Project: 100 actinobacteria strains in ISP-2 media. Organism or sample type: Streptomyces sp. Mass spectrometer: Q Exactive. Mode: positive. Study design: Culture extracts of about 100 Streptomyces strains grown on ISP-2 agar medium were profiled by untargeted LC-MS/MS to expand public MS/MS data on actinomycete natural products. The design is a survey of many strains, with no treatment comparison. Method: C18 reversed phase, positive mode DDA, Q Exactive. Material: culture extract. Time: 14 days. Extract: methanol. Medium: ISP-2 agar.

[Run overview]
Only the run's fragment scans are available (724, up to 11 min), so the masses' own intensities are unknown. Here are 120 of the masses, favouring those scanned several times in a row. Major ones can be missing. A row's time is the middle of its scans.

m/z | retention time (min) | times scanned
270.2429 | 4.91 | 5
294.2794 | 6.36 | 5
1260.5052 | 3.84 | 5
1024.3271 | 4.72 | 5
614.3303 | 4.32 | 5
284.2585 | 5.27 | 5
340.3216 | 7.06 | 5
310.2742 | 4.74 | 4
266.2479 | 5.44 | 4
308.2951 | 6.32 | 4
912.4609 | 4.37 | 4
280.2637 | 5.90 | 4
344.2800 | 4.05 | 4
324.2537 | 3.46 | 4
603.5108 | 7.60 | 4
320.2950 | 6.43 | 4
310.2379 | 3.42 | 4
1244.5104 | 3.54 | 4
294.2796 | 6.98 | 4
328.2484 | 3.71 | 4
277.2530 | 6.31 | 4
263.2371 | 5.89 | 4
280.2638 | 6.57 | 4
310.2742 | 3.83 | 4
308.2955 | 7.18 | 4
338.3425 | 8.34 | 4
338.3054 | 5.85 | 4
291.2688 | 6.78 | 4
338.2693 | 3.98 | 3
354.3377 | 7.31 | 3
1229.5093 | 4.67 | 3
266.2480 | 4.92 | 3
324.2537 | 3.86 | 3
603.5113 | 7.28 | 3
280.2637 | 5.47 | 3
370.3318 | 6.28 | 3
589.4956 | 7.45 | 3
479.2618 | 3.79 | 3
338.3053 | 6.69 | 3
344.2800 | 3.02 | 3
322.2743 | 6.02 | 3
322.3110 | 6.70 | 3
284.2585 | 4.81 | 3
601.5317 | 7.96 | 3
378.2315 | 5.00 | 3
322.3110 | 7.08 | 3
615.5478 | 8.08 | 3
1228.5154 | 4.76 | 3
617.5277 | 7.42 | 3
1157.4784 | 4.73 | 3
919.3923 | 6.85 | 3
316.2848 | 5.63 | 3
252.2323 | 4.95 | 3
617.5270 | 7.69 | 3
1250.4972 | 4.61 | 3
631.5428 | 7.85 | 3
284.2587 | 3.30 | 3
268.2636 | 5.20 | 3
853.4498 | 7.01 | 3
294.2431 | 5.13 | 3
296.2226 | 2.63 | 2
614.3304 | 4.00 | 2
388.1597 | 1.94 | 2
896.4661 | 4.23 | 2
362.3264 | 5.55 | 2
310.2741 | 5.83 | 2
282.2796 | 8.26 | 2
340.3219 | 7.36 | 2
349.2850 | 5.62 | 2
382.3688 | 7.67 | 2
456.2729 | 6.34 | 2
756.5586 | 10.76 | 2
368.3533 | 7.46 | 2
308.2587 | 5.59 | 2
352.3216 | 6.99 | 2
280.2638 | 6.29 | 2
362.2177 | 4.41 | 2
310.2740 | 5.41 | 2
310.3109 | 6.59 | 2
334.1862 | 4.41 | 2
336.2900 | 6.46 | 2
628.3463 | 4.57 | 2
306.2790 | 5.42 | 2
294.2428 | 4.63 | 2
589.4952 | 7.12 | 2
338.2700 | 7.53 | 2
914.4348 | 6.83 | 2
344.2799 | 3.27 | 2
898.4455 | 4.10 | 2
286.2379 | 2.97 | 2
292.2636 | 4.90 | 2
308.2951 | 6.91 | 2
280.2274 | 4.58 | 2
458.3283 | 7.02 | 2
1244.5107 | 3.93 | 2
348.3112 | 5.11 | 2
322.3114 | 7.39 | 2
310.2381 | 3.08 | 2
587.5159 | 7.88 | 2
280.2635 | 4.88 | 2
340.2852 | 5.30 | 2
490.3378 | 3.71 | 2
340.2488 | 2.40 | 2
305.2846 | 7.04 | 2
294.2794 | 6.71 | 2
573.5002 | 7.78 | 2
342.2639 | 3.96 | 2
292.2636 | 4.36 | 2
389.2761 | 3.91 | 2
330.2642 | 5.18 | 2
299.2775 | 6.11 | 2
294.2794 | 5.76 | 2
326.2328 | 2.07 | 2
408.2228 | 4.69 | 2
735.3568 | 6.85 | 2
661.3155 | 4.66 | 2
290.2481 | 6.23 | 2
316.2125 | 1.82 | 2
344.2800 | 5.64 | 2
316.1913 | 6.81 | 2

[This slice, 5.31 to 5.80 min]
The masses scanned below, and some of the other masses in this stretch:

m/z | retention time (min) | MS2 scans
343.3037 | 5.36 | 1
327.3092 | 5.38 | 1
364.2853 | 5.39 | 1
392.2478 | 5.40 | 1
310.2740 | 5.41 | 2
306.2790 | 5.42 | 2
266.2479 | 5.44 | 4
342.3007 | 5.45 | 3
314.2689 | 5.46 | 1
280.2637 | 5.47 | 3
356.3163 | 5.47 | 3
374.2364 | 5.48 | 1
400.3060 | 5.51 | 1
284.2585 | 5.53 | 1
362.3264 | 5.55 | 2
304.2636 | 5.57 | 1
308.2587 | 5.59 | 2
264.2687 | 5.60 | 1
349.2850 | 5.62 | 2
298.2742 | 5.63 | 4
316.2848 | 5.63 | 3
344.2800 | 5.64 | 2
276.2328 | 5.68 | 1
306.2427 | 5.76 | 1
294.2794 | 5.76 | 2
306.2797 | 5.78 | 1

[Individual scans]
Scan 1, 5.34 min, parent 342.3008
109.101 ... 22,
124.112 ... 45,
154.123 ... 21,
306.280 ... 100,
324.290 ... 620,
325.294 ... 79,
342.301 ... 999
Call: Likely formula C20H39NO3 ([M+H]+, ion C20H40NO3+). Confidence 0.94.
Fragment ions: m/z 124.112 C8H14N+ | m/z 306.280 C20H36NO+ (2 H2O lost) | m/z 324.290 C20H38NO2+ (H2O lost) | m/z 342.301 precursor

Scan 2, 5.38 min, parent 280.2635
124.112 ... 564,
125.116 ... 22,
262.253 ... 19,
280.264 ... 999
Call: Likely formula C18H33NO ([M+H]+, ion C18H34NO+). Confidence 0.72.
Fragment ions: m/z 124.112 C8H14N+ | m/z 280.264 precursor
Ranked candidates for C18H33NO [M+H]+: 1-(8-methyl-8-azabicyclo[3.2.1]octan-3-yl)decan-1-one, CCCCCCCCCC(=O)C1CC2CCC(C1)N2C: 16% | CC(C)(C)C1CCC(O)C(CN2CC3CCCC3C2)C1: 4% | something else: 80%

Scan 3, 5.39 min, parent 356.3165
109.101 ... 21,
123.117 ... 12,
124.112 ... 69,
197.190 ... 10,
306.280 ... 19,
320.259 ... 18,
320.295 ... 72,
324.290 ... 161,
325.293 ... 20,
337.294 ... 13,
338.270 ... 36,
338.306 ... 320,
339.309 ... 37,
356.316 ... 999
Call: Likely formula C21H41NO3 ([M+H]+, ion C21H42NO3+). Confidence 0.94.
Fragment ions: m/z 109.101 C8H13+ | m/z 124.112 C8H14N+ | m/z 306.280 C20H36NO+ | m/z 320.295 C21H38NO+ (2 H2O lost) | m/z 324.290 C20H38NO2+ (CH4O lost) | m/z 338.306 C21H40NO2+ (H2O lost) | m/z 356.316 precursor

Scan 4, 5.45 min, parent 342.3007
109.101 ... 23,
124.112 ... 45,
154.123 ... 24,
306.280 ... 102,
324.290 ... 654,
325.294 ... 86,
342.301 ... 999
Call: Likely formula C20H39NO3 ([M+H]+, ion C20H40NO3+). Confidence 0.94.
Fragment ions: m/z 124.112 C8H14N+ | m/z 306.280 C20H36NO+ (2 H2O lost) | m/z 324.290 C20H38NO2+ (H2O lost) | m/z 342.301 precursor

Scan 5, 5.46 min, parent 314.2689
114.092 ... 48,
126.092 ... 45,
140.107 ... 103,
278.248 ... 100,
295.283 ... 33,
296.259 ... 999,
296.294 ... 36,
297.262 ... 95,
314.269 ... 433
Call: Likely formula C18H35NO3 ([M+H]+, ion C18H36NO3+). Confidence 0.87.
Fragment ions: m/z 114.092 C6H12NO+ | m/z 126.092 C7H12NO+ | m/z 140.107 C8H14NO+ | m/z 278.248 C18H32NO+ (2 H2O lost) | m/z 296.259 C18H34NO2+ (H2O lost) | m/z 314.269 precursor

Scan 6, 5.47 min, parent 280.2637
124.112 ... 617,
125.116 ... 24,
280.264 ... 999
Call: Likely formula C18H33NO ([M+H]+, ion C18H34NO+). Confidence 0.72.
Fragment ions: m/z 124.112 C8H14N+ | m/z 280.264 precursor
Ranked candidates for C18H33NO [M+H]+: 1-(8-methyl-8-azabicyclo[3.2.1]octan-3-yl)decan-1-one, CCCCCCCCCC(=O)C1CC2CCC(C1)N2C: 16% | CC(C)(C)C1CCC(O)C(CN2CC3CCCC3C2)C1: 4% | something else: 80%

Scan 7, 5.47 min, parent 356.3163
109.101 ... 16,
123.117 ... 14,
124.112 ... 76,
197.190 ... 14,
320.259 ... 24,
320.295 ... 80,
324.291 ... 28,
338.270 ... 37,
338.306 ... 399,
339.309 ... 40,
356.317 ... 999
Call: Composition C21H42NO3+; not identified further. Confidence 1.00.
Fragment ions: m/z 124.112 C8H14N+ | m/z 320.295 C21H38NO+ (2 H2O lost) | m/z 324.291 C20H38NO2+ (CH4O lost) | m/z 338.306 C21H40NO2+ (H2O lost) | m/z 356.317 precursor

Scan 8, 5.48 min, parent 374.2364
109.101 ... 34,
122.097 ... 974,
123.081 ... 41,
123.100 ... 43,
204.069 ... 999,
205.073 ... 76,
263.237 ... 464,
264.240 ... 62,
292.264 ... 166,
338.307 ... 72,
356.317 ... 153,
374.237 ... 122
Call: Tentative formulas, best first: C19H36NO4S+ 0.88. The first would be C19H35NO4S as [M+H]+. Under C19H36NO4S+: assigned product ions: 292.264 C19H34NO+, 263.237 C18H31O+, 204.069 C8H14NO3S+, 123.081 C8H11O+, 122.097 C8H12N+.

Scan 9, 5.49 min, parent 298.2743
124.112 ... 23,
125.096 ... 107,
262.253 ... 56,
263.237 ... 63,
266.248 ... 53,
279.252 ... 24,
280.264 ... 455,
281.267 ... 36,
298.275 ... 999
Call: Composition C18H36NO2+; not identified further. Confidence 1.00.
Fragment ions: m/z 124.112 C8H14N+ | m/z 125.096 C8H13O+ | m/z 262.253 C18H32N+ (2 H2O lost) | m/z 263.237 C18H31O+ (H2O + NH3 lost) | m/z 266.248 C17H32NO+ (CH4O lost) | m/z 280.264 C18H34NO+ (H2O lost) | m/z 298.275 precursor

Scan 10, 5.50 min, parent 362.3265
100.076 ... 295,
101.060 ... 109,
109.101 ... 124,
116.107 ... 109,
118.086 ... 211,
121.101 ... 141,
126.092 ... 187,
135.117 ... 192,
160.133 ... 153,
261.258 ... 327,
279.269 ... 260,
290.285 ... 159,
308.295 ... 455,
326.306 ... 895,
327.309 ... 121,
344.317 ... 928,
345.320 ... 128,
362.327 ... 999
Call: Likely formula C20H43NO4 ([M+H]+, ion C20H44NO4+). Confidence 0.99.
Fragment ions: m/z 100.076 C5H10NO+ | m/z 101.060 C5H9O2+ | m/z 109.101 C8H13+ | m/z 116.107 C6H14NO+ | m/z 118.086 C5H12NO2+ | m/z 121.101 C9H13+ | m/z 126.092 C7H12NO+ | m/z 135.117 C10H15+ | m/z 160.133 C8H18NO2+ | m/z 261.258 C19H33+ | m/z 279.269 C19H35O+ | m/z 290.285 C20H36N+ | m/z 308.295 C20H38NO+ (3 H2O lost) | m/z 326.306 C20H40NO2+ (2 H2O lost) | m/z 344.317 C20H42NO3+ (H2O lost) | m/z 362.327 precursor

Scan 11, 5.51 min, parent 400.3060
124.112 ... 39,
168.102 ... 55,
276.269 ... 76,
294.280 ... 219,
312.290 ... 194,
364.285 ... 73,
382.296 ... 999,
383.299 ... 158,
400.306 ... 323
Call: Likely formula C22H41NO5 ([M+H]+, ion C22H42NO5+). Confidence 0.71.
Fragment ions: m/z 168.102 C9H14NO2+ | m/z 276.269 C19H34N+ | m/z 294.280 C19H36NO+ | m/z 312.290 C19H38NO2+ (C3H4O3 lost) | m/z 364.285 C22H38NO3+ (2 H2O lost) | m/z 382.296 C22H40NO4+ (H2O lost) | m/z 400.306 precursor

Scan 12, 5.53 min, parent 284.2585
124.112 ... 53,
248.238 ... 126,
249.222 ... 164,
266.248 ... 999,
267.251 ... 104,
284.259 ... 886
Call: Likely formula C17H33NO2 ([M+H]+, ion C17H34NO2+). Confidence 0.91.
Fragment ions: m/z 124.112 C8H14N+ | m/z 248.238 C17H30N+ (2 H2O lost) | m/z 249.222 C17H29O+ (H2O + NH3 lost) | m/z 266.248 C17H32NO+ (H2O lost) | m/z 284.259 precursor
Ranked candidates for C17H33NO2 [M+H]+: Streptoaminal-8n, CCCCCCCCC1CC(O)CC2(CCCCN2)O1: 11% | something else: 89%

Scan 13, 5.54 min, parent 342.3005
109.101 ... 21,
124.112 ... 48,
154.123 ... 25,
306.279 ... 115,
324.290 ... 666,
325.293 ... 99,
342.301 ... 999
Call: Likely formula C20H39NO3 ([M+H]+, ion C20H40NO3+). Confidence 0.94.
Fragment ions: m/z 124.112 C8H14N+ | m/z 306.279 C20H36NO+ (2 H2O lost) | m/z 324.290 C20H38NO2+ (H2O lost) | m/z 342.301 precursor

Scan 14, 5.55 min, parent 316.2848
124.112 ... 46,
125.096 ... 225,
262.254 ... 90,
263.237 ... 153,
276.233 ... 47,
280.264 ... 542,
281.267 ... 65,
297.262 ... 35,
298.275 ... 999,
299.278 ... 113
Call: Likely formula C18H37NO3 ([M+H]+, ion C18H38NO3+). Confidence 0.92.
Fragment ions: m/z 124.112 C8H14N+ | m/z 125.096 C8H13O+ | m/z 262.254 C18H32N+ (3 H2O lost) | m/z 263.237 C18H31O+ (2 H2O + NH3 lost) | m/z 280.264 C18H34NO+ (2 H2O lost) | m/z 298.275 C18H36NO2+ (H2O lost)

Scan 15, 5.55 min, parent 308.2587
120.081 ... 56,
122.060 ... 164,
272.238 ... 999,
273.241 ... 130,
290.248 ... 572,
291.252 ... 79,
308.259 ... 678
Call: Composition C19H34NO2+; not identified further. Confidence 1.00.
Fragment ions: m/z 120.081 C8H10N+ | m/z 122.060 C7H8NO+ | m/z 272.238 C19H30N+ (2 H2O lost) | m/z 290.248 C19H32NO+ (H2O lost) | m/z 308.259 precursor

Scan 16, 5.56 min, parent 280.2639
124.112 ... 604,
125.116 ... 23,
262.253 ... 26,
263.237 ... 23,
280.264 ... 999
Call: Composition C18H34NO+; not identified further. Confidence 0.99.
Fragment ions: m/z 124.112 C8H14N+ | m/z 262.253 C18H32N+ (H2O lost) | m/z 280.264 precursor

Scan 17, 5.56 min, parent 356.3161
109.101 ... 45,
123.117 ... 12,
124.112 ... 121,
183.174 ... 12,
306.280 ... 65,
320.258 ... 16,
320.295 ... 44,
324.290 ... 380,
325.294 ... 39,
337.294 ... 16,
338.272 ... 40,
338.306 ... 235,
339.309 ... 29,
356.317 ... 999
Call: Likely formula C21H41NO3 ([M+H]+, ion C21H42NO3+). Confidence 0.90.
Fragment ions: m/z 109.101 C8H13+ | m/z 124.112 C8H14N+ | m/z 306.280 C20H36NO+ | m/z 320.295 C21H38NO+ (2 H2O lost) | m/z 324.290 C20H38NO2+ (CH4O lost) | m/z 338.306 C21H40NO2+ (H2O lost) | m/z 356.317 precursor

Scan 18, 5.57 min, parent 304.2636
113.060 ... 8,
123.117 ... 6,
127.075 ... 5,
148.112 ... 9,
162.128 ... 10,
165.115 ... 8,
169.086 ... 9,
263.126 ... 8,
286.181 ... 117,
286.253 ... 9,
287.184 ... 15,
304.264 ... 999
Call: Low-mass fragments fit 162.128 C11H16N+, 148.112 C10H14N+.

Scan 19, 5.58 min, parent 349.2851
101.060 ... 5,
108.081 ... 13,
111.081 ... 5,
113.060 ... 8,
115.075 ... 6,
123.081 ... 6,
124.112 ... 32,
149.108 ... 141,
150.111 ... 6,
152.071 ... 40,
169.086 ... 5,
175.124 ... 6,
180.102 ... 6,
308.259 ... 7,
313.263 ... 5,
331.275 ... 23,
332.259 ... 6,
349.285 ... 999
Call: Composition C21H37N2O2+; not identified further. Confidence 0.99.
Fragment ions: m/z 108.081 C7H10N+ | m/z 113.060 C6H9O2+ | m/z 115.075 C6H11O2+ | m/z 123.081 C8H11O+ | m/z 124.112 C8H14N+ | m/z 149.108 C9H13N2+ | m/z 152.071 C8H10NO2+ | m/z 175.124 C11H15N2+ | m/z 180.102 C10H14NO2+ | m/z 308.259 C19H34NO2+ (C2H3N lost) | m/z 331.275 C21H35N2O+ (H2O lost) | m/z 332.259 C21H34NO2+ (NH3 lost) | m/z 349.285 precursor

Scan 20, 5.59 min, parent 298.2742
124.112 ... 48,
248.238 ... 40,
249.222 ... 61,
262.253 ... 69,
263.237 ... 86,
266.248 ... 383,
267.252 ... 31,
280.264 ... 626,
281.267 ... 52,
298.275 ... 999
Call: Composition C18H36NO2+; not identified further. Confidence 0.98.
Fragment ions: m/z 124.112 C8H14N+ | m/z 248.238 C17H30N+ | m/z 249.222 C17H29O+ | m/z 262.253 C18H32N+ (2 H2O lost) | m/z 263.237 C18H31O+ (H2O + NH3 lost) | m/z 266.248 C17H32NO+ (CH4O lost) | m/z 280.264 C18H34NO+ (H2O lost) | m/z 298.275 precursor

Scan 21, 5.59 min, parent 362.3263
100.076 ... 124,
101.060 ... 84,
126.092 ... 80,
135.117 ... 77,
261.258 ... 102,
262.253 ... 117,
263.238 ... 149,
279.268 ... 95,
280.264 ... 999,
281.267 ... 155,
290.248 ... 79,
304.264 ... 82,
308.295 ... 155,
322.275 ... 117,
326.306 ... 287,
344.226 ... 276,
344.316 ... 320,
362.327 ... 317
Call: Best ion formula, uncertain: C20H44NO4+. Confidence 0.89.
Fragment ions: m/z 100.076 C5H10NO+ | m/z 101.060 C5H9O2+ | m/z 126.092 C7H12NO+ | m/z 135.117 C10H15+ | m/z 261.258 C19H33+ | m/z 262.253 C18H32N+ | m/z 263.238 C18H31O+ | m/z 279.268 C19H35O+ | m/z 280.264 C18H34NO+ | m/z 308.295 C20H38NO+ (3 H2O lost) | m/z 326.306 C20H40NO2+ (2 H2O lost) | m/z 344.316 C20H42NO3+ (H2O lost) | m/z 362.327 precursor

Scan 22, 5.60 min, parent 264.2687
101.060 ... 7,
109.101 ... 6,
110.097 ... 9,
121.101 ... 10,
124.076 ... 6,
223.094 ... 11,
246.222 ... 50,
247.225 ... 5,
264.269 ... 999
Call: Low-mass fragments fit 121.101 C9H13+, 110.097 C7H12N+, 109.101 C8H13+.

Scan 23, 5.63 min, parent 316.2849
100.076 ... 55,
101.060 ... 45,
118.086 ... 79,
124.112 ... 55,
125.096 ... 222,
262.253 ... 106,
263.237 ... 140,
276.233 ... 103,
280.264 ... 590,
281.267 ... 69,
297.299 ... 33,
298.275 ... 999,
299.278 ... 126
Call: Likely formula C18H37NO3 ([M+H]+, ion C18H38NO3+). Confidence 0.93.
Fragment ions: m/z 100.076 C5H10NO+ | m/z 101.060 C5H9O2+ | m/z 118.086 C5H12NO2+ | m/z 124.112 C8H14N+ | m/z 125.096 C8H13O+ | m/z 262.253 C18H32N+ (3 H2O lost) | m/z 263.237 C18H31O+ (2 H2O + NH3 lost) | m/z 280.264 C18H34NO+ (2 H2O lost) | m/z 298.275 C18H36NO2+ (H2O lost)

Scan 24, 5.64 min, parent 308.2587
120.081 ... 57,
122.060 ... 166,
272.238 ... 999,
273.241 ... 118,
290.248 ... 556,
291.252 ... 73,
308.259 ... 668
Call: Composition C19H34NO2+; not identified further. Confidence 1.00.
Fragment ions: m/z 120.081 C8H10N+ | m/z 122.060 C7H8NO+ | m/z 272.238 C19H30N+ (2 H2O lost) | m/z 290.248 C19H32NO+ (H2O lost) | m/z 308.259 precursor

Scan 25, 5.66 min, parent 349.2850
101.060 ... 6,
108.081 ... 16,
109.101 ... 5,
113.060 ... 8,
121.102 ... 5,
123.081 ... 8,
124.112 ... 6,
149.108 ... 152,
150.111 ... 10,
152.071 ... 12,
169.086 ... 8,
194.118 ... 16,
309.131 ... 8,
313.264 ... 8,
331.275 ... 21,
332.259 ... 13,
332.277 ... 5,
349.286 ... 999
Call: Composition C21H37N2O2+; not identified further. Confidence 0.99.
Fragment ions: m/z 108.081 C7H10N+ | m/z 113.060 C6H9O2+ | m/z 123.081 C8H11O+ | m/z 124.112 C8H14N+ | m/z 149.108 C9H13N2+ | m/z 152.071 C8H10NO2+ | m/z 194.118 C11H16NO2+ | m/z 313.264 C21H33N2+ (2 H2O lost) | m/z 331.275 C21H35N2O+ (H2O lost) | m/z 332.259 C21H34NO2+ (NH3 lost) | m/z 349.286 precursor

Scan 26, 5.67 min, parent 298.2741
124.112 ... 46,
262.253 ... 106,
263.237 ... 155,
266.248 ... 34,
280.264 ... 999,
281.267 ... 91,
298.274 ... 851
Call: Composition C18H36NO2+; not identified further. Confidence 1.00.
Fragment ions: m/z 124.112 C8H14N+ | m/z 262.253 C18H32N+ (2 H2O lost) | m/z 263.237 C18H31O+ (H2O + NH3 lost) | m/z 280.264 C18H34NO+ (H2O lost) | m/z 298.274 precursor

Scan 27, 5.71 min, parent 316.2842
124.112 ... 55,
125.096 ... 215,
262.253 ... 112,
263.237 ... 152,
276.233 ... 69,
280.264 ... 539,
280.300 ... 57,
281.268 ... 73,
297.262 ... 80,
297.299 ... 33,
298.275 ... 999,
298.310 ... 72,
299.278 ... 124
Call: Likely formula C18H37NO3 ([M+H]+, ion C18H38NO3+). Confidence 0.82.
Fragment ions: m/z 124.112 C8H14N+ | m/z 125.096 C8H13O+ | m/z 262.253 C18H32N+ (3 H2O lost) | m/z 263.237 C18H31O+ (2 H2O + NH3 lost) | m/z 280.264 C18H34NO+ (2 H2O lost) | m/z 298.275 C18H36NO2+ (H2O lost)
Ranked candidates for C18H37NO3 [M+H]+: Prosopine, CC(O)CCCCCCCCCCC1CCC(O)C(CO)N1: 15% | something else: 85%

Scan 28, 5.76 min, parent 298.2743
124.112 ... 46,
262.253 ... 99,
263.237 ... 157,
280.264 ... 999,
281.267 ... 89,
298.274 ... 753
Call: Composition C18H36NO2+; not identified further. Confidence 1.00.
Fragment ions: m/z 124.112 C8H14N+ | m/z 262.253 C18H32N+ (2 H2O lost) | m/z 263.237 C18H31O+ (H2O + NH3 lost) | m/z 280.264 C18H34NO+ (H2O lost) | m/z 298.274 precursor

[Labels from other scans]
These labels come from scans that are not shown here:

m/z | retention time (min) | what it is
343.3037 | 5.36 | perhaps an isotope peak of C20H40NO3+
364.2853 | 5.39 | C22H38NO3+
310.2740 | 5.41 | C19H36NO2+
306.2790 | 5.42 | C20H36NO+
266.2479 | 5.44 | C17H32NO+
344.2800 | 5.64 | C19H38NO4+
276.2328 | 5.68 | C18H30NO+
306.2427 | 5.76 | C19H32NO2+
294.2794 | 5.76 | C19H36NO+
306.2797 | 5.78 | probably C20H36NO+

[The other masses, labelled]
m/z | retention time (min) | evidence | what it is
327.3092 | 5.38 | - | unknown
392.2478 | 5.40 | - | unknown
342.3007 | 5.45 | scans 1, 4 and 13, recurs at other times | probably C20H39NO3 [M+H]+ (perhaps background, or a peak's tail)
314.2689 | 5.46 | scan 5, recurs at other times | probably C18H35NO3 [M+H]+ (perhaps background, or a peak's tail)
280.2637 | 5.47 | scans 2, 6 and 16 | probably C18H33NO [M+H]+
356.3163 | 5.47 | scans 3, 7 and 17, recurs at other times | probably C21H41NO3 [M+H]+ (perhaps background, or a peak's tail)
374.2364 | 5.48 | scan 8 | unknown
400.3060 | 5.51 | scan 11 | probably C22H41NO5 [M+H]+
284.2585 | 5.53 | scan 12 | probably C17H33NO2 [M+H]+
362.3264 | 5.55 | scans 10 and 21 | probably C20H43NO4 [M+H]+
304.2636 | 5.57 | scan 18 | unknown
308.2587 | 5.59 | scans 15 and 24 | C19H34NO2+
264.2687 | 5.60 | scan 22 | unknown
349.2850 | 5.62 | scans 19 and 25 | C21H37N2O2+
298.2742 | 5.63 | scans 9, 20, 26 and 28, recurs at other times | C18H36NO2+ (perhaps background, or a peak's tail)
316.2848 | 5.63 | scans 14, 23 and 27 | probably C18H37NO3 [M+H]+